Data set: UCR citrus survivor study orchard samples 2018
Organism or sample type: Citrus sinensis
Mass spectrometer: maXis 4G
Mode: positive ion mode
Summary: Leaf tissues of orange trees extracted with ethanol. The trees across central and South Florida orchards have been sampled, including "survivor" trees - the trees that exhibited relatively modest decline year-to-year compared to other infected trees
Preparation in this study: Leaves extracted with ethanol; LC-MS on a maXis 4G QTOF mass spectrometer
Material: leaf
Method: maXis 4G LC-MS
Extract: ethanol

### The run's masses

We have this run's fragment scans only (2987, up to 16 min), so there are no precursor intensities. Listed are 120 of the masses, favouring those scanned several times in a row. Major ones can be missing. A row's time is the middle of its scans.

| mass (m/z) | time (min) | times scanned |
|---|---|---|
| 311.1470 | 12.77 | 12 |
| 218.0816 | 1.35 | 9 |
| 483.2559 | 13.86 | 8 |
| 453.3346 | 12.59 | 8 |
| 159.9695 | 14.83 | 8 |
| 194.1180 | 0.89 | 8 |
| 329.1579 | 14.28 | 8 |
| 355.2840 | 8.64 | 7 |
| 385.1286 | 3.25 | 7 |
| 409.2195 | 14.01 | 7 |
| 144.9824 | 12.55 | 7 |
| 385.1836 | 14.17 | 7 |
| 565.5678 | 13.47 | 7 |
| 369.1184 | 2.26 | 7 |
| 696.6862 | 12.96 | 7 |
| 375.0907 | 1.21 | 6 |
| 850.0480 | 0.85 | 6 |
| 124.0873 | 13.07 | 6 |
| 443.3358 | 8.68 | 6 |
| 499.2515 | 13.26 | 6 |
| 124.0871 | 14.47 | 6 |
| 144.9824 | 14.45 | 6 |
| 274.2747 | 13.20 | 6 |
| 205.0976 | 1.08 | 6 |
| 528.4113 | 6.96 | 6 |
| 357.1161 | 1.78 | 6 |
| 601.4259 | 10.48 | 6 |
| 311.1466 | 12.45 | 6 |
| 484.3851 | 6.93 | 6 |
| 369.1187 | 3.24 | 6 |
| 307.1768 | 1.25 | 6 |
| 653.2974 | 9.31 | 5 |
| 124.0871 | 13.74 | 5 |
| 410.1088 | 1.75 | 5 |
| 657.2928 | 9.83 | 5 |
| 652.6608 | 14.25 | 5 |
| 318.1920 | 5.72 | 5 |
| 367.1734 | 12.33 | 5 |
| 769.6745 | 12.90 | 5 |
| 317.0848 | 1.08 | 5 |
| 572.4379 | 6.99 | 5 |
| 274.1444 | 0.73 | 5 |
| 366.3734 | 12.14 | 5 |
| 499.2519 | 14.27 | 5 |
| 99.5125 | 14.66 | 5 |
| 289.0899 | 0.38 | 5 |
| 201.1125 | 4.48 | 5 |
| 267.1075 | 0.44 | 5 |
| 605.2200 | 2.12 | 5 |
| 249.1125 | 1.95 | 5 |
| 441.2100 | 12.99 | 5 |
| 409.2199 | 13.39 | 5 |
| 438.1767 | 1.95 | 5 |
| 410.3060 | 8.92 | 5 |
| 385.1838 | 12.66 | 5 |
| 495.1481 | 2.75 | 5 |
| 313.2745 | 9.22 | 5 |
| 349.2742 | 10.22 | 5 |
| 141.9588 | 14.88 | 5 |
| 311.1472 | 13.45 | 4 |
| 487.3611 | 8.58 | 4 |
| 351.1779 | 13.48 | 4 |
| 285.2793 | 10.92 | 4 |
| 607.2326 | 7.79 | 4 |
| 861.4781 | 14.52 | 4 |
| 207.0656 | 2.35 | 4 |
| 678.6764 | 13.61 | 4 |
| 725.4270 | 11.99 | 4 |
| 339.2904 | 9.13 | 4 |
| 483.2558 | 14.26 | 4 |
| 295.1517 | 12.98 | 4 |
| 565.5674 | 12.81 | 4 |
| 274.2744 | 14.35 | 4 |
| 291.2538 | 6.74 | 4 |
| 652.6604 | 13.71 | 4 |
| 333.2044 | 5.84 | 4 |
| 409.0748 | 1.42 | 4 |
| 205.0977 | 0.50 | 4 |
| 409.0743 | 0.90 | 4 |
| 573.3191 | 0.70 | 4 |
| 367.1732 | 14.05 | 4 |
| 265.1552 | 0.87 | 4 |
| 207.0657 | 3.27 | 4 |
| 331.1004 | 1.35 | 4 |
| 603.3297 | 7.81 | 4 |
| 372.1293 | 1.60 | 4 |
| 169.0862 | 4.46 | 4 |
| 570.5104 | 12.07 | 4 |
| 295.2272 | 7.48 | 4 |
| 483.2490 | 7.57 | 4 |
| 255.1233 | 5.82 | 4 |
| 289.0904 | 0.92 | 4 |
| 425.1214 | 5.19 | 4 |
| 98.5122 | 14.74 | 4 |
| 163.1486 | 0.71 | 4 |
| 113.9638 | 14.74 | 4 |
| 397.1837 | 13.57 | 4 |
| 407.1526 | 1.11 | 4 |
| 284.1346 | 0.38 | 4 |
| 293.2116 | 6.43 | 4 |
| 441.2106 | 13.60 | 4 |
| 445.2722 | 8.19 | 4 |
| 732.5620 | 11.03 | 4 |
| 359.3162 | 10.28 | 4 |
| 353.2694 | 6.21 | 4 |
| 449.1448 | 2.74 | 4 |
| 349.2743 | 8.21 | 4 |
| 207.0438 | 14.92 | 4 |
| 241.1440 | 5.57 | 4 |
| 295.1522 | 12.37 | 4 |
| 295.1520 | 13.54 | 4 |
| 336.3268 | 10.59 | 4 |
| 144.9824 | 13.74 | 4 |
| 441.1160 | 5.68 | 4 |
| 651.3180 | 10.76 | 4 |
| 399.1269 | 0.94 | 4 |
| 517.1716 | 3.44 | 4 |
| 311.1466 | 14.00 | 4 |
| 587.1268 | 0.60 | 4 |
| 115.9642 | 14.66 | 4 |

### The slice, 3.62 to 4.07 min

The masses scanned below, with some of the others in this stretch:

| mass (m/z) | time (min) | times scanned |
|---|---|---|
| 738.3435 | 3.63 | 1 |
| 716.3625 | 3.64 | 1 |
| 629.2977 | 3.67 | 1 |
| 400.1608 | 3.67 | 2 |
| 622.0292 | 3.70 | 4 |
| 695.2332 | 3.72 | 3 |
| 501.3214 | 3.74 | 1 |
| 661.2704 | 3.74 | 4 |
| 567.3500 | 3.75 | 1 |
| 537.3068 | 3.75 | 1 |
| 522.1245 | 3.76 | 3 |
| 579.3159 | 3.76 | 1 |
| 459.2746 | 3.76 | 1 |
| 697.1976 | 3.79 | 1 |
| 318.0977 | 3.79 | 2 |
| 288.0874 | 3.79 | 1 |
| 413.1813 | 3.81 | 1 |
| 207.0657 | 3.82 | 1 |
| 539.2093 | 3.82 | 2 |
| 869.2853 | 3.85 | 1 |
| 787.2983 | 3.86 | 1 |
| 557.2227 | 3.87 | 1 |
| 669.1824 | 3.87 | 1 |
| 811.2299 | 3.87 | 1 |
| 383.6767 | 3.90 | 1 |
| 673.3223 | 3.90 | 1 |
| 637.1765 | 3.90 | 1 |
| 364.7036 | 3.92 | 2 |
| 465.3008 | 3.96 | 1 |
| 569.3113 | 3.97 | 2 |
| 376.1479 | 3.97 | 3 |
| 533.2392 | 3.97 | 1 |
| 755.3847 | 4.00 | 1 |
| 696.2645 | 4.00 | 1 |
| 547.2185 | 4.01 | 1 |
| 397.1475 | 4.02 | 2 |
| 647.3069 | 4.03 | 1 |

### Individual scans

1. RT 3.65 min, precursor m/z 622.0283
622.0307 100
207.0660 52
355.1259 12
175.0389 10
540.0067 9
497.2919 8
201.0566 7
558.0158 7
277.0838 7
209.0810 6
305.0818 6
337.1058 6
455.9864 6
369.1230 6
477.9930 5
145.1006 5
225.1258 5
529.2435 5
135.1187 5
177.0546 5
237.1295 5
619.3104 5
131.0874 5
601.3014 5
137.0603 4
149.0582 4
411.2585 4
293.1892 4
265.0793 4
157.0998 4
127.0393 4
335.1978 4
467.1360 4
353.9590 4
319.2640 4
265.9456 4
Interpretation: Fragments with one fitting formula: 137.0603 C8H9O2+, 127.0393 C6H7O3+.

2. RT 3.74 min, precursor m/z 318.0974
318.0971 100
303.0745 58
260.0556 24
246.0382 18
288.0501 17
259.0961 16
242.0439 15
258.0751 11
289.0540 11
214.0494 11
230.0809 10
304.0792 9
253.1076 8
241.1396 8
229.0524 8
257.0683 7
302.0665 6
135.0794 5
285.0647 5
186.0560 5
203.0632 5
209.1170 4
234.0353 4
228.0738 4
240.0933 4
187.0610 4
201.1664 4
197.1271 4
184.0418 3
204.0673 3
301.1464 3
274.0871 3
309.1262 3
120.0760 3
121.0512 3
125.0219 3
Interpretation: Ion C16H16NO6+, likely [M+H]+ of C16H15NO6; structure open. (p = 0.76). Likely class: Quinolines and derivatives.
Peaks: 186.0560 C11H8NO2+; 187.0610 C8H11O5+; 214.0494 C12H8NO3+; 230.0809 C13H12NO3+; 257.0683 C14H11NO4+•; 259.0961 C15H15O4+; 260.0556 C13H10NO5+; 288.0501 C14H10NO6+; 302.0665 C15H12NO6+; 303.0745 C15H13NO6+•; 318.0971 precursor

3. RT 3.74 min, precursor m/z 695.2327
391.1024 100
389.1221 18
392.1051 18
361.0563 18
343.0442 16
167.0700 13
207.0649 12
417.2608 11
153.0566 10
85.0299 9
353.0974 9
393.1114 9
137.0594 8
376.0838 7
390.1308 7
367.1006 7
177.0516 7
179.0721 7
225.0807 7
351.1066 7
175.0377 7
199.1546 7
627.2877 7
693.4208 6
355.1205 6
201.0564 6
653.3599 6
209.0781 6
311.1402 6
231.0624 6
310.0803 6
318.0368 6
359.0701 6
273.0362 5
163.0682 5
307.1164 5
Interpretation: Ion formula probably C34H40NaO14+. (p = 0.63).
Peaks: 137.0594 C8H9O2+; 167.0700 C9H11O3+; 175.0377 C8H8NaO3+; 177.0516 C8H10NaO3+; 207.0649 C11H11O4+; 209.0781 C9H14NaO4+; 231.0624 C11H12NaO4+; 307.1164 C14H20NaO6+; 311.1402 C21H20NaO+; 343.0442 C17H11O8+; 355.1205 C11H24NaO11+; 361.0563 C17H13O9+; 367.1006 C15H20NaO9+; 389.1221 C18H22NaO8+; 391.1024 C19H19O9+

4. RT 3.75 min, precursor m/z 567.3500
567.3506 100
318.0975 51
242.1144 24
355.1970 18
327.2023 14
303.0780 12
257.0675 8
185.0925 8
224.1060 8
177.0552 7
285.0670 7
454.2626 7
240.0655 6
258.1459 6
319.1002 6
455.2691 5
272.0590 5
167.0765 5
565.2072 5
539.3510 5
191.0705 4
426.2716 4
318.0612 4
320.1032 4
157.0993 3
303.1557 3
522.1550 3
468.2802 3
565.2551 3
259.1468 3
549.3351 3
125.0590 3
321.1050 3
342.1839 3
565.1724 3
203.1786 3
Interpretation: Ion C27H47N6O7+, likely [M+H]+ of C27H46N6O7; structure open. (p = 0.77). Likely class: Carboxylic acids and derivatives.
Peaks: 125.0590 C7H9O2+; 177.0552 C10H9O3+; 185.0925 C8H13N2O3+; 191.0705 C11H11O3+; 224.1060 C13H12N4+•; 240.0655 C14H10NO3+; 242.1144 C10H16N3O4+; 257.0675 C12H9N4O3+; 258.1459 C11H20N3O4+; 303.1557 C13H23N2O6+; 327.2023 C15H27N4O4+; 355.1970 C16H27N4O5+; 426.2716 C20H36N5O5+; 567.3506 precursor
Ranked candidates for C27H46N6O7 [M+H]+: Cyclo(glycylleucylvalylleucylprolylseryl), CC(C)CC1N=C(O)C(C(C)C)N=C(O)C(CC(C)C)N=C(O)CN=C(O)C(CO)N=C(O)C2CCCN2C1=O: 0.20; other: 0.80

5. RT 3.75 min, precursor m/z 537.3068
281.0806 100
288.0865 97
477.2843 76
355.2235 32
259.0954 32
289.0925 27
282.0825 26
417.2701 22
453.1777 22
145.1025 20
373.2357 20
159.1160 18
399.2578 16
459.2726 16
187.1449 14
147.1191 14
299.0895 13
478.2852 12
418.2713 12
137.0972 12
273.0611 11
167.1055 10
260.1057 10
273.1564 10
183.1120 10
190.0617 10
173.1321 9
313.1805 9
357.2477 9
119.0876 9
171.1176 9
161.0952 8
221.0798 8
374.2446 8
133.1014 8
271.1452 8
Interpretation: Losses from the precursor: C2H4O2 to 477.2843. Fragments with one fitting formula: 173.1321 C13H17+, 133.1014 C10H13+.

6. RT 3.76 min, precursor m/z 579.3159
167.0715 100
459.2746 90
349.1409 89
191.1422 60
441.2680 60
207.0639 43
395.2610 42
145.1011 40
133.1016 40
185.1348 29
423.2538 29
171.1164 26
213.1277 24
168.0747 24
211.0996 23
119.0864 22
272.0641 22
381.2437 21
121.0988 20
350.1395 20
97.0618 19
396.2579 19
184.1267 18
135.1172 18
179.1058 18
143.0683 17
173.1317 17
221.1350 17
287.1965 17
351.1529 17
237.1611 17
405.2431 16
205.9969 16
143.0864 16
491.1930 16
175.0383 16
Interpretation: Fragments with one fitting formula: 145.1011 C11H13+, 135.1172 C10H15+, 133.1016 C10H13+.

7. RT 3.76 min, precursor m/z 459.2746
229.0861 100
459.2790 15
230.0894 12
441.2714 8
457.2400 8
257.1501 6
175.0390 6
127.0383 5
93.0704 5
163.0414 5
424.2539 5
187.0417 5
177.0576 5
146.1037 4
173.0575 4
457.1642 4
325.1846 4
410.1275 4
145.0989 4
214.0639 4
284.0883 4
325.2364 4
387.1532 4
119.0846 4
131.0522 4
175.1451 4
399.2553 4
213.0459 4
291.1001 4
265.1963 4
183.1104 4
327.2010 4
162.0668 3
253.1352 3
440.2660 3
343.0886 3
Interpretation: Ion formula probably C27H39O6+. (p = 0.84).
Peaks: 93.0704 C7H9+; 127.0383 C6H7O3+; 175.0390 C10H7O3+; 229.0861 C14H13O3+; 459.2790 precursor

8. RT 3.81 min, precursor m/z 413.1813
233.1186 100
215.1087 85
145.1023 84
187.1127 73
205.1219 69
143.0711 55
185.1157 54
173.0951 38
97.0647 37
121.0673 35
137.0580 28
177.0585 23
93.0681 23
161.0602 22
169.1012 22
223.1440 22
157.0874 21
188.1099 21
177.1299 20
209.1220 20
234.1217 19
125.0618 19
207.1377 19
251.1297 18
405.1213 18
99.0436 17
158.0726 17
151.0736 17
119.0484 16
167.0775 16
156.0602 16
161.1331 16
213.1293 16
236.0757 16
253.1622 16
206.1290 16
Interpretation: Ion formula probably C20H29O9+.

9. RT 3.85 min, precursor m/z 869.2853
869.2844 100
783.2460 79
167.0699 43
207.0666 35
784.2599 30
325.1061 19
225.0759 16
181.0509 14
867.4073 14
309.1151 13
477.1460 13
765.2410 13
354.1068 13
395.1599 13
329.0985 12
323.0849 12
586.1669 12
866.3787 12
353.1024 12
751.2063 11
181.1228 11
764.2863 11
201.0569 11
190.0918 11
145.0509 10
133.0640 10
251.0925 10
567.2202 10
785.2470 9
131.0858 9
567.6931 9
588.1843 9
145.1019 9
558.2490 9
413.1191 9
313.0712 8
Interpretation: Fragments with one fitting formula: 145.0509 C7H5N4+, 131.0858 C10H11+.

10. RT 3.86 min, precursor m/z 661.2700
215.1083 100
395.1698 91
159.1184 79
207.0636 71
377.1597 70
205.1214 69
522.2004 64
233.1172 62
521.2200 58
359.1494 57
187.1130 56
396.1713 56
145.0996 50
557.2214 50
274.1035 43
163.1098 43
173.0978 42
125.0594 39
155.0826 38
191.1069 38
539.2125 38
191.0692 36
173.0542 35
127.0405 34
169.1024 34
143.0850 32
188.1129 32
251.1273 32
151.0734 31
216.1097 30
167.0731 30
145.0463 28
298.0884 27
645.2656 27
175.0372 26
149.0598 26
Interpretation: The ion is C30H45O16+. This scan alone may not settle the call.

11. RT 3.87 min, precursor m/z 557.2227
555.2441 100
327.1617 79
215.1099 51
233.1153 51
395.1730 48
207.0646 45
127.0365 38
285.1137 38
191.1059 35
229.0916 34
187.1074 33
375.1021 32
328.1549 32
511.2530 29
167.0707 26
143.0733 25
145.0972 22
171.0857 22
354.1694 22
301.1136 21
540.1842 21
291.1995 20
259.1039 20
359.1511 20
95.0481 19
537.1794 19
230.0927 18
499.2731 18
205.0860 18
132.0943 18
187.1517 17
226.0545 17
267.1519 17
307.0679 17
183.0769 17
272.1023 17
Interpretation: Ion formula probably C26H37O13+. This scan alone may not settle the call.

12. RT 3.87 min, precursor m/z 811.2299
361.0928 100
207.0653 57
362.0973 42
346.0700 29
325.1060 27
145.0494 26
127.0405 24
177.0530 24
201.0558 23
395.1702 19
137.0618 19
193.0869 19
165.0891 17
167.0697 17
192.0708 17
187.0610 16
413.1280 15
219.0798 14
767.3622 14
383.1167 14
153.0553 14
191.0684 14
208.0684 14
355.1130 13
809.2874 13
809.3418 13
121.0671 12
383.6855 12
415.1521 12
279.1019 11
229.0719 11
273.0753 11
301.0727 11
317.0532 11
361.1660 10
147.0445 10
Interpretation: Ion formula probably C36H43O21+.

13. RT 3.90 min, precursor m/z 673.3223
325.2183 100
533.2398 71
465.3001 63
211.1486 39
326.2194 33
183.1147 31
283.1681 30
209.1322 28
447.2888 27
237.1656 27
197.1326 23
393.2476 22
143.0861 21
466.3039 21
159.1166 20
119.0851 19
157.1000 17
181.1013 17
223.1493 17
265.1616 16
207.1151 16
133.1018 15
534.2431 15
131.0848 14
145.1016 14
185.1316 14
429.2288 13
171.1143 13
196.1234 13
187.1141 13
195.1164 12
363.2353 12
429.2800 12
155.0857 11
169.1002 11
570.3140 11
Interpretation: Fragments with one fitting formula: 159.1166 C12H15+, 155.0857 C12H11+, 145.1016 C11H13+, 143.0861 C11H11+, 133.1018 C10H13+.

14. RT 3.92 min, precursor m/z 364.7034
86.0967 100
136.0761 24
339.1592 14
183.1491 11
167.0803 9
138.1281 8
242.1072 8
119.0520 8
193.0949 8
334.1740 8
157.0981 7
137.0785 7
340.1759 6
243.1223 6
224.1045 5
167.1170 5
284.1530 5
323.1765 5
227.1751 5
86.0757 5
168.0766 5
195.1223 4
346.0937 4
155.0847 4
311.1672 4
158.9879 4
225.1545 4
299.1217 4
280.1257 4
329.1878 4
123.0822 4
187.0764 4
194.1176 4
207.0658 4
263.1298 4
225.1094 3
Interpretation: Fragments with one fitting formula: 138.1281 C9H16N+, 136.0761 C8H10NO+, 86.0967 C5H12N+. Possible markers: 136.0761 (tyrosine immonium), 86.0967 (leucine or isoleucine immonium).

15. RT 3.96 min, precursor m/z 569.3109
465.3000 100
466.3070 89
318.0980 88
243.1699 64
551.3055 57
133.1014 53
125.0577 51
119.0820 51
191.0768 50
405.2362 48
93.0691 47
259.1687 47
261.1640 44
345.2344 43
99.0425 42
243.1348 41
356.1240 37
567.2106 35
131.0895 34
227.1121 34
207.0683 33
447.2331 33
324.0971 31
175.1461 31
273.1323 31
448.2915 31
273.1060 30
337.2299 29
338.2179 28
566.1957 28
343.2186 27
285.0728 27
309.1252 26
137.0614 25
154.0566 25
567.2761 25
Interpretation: Fragments with one fitting formula: 133.1014 C10H13+, 119.0820 C4H11N2O2+.

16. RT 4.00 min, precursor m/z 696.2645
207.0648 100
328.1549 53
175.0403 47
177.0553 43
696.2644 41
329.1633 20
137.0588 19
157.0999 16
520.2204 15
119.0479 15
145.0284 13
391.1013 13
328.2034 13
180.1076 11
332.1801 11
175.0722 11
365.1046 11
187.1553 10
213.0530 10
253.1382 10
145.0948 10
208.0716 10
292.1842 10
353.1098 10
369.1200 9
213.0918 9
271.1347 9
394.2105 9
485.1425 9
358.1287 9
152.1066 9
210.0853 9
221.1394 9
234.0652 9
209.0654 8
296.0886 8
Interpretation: Ion C36H42NO13+, likely [M+H]+ of C36H41NO13; structure open. This scan alone may not settle the call. (p = 0.76).
Peaks: 145.0284 C9H5O2+; 152.1066 C9H14NO+; 177.0553 C10H9O3+; 207.0648 C11H11O4+; 209.0654 C7H13O7+; 213.0918 C14H13O2+; 221.1394 C10H21O5+; 328.1549 C19H22NO4+; 328.2034 C21H28O3+•; 329.1633 C19H23NO4+•; 358.1287 C19H20NO6+; 365.1046 C24H15NO3+•; 696.2644 precursor

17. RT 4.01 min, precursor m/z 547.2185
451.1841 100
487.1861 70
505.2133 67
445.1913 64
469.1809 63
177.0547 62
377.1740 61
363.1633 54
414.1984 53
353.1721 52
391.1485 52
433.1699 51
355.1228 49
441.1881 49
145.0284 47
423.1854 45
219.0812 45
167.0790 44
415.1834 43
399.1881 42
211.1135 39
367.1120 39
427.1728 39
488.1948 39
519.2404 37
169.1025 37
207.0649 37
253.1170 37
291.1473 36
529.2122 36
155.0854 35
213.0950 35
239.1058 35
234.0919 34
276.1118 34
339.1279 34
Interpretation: The ion is C28H35O11+. This scan alone may not settle the call.

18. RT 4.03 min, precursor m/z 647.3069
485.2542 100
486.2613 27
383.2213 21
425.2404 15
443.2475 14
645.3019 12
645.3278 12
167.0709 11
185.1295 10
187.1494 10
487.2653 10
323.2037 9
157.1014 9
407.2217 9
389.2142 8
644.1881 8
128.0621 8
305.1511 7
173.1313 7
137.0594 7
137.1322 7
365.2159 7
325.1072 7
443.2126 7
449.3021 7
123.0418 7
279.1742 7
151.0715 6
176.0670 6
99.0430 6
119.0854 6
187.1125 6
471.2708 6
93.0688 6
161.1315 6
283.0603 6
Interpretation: Ion formula probably C34H47O12+. (p = 0.68).
Peaks: 119.0854 C9H11+; 137.0594 C8H9O2+; 137.1322 C10H17+; 157.1014 C12H13+; 167.0709 C9H11O3+; 187.1125 C13H15O+; 279.1742 C20H23O+; 283.0603 C16H11O5+; 325.1072 C19H17O5+; 383.2213 C24H31O4+; 407.2217 C26H31O4+; 443.2126 C18H35O12+; 485.2542 C28H37O7+; 486.2613 C28H38O7+•

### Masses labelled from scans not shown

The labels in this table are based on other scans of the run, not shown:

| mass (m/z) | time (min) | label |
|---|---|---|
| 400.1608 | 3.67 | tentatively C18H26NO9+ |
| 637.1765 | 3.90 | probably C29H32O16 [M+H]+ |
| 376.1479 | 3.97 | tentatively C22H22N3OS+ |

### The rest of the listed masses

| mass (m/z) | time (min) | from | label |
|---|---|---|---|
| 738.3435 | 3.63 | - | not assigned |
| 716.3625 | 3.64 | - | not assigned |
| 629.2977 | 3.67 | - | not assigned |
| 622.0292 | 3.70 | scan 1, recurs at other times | not assigned (perhaps background, or a peak's tail) |
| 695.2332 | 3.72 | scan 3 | tentatively C34H40NaO14+ |
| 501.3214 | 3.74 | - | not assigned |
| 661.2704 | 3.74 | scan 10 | probably C30H45O16+ |
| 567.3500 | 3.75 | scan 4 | probably C27H46N6O7 [M+H]+ |
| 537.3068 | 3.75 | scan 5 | not assigned |
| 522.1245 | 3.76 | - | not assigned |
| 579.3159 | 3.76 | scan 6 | not assigned |
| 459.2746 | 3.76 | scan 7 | tentatively C27H39O6+ |
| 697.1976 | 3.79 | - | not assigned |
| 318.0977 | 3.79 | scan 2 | probably C16H15NO6 [M+H]+ |
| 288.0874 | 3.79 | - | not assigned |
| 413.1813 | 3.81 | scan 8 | tentatively C20H29O9+ |
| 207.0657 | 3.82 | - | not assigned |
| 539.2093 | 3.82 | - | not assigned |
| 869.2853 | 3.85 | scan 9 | not assigned |
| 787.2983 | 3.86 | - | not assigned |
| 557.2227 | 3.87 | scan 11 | tentatively C26H37O13+ |
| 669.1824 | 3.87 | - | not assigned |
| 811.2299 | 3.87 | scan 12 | tentatively C36H43O21+ |
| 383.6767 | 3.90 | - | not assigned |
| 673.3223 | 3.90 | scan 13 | not assigned |
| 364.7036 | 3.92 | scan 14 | not assigned |
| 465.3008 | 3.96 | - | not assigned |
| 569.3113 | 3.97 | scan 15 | not assigned |
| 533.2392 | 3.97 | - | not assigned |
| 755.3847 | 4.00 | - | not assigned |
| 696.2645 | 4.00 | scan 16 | probably C36H41NO13 [M+H]+ |
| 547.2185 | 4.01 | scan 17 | probably C28H35O11+ |
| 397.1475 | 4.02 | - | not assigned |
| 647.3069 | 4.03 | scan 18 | tentatively C34H47O12+ |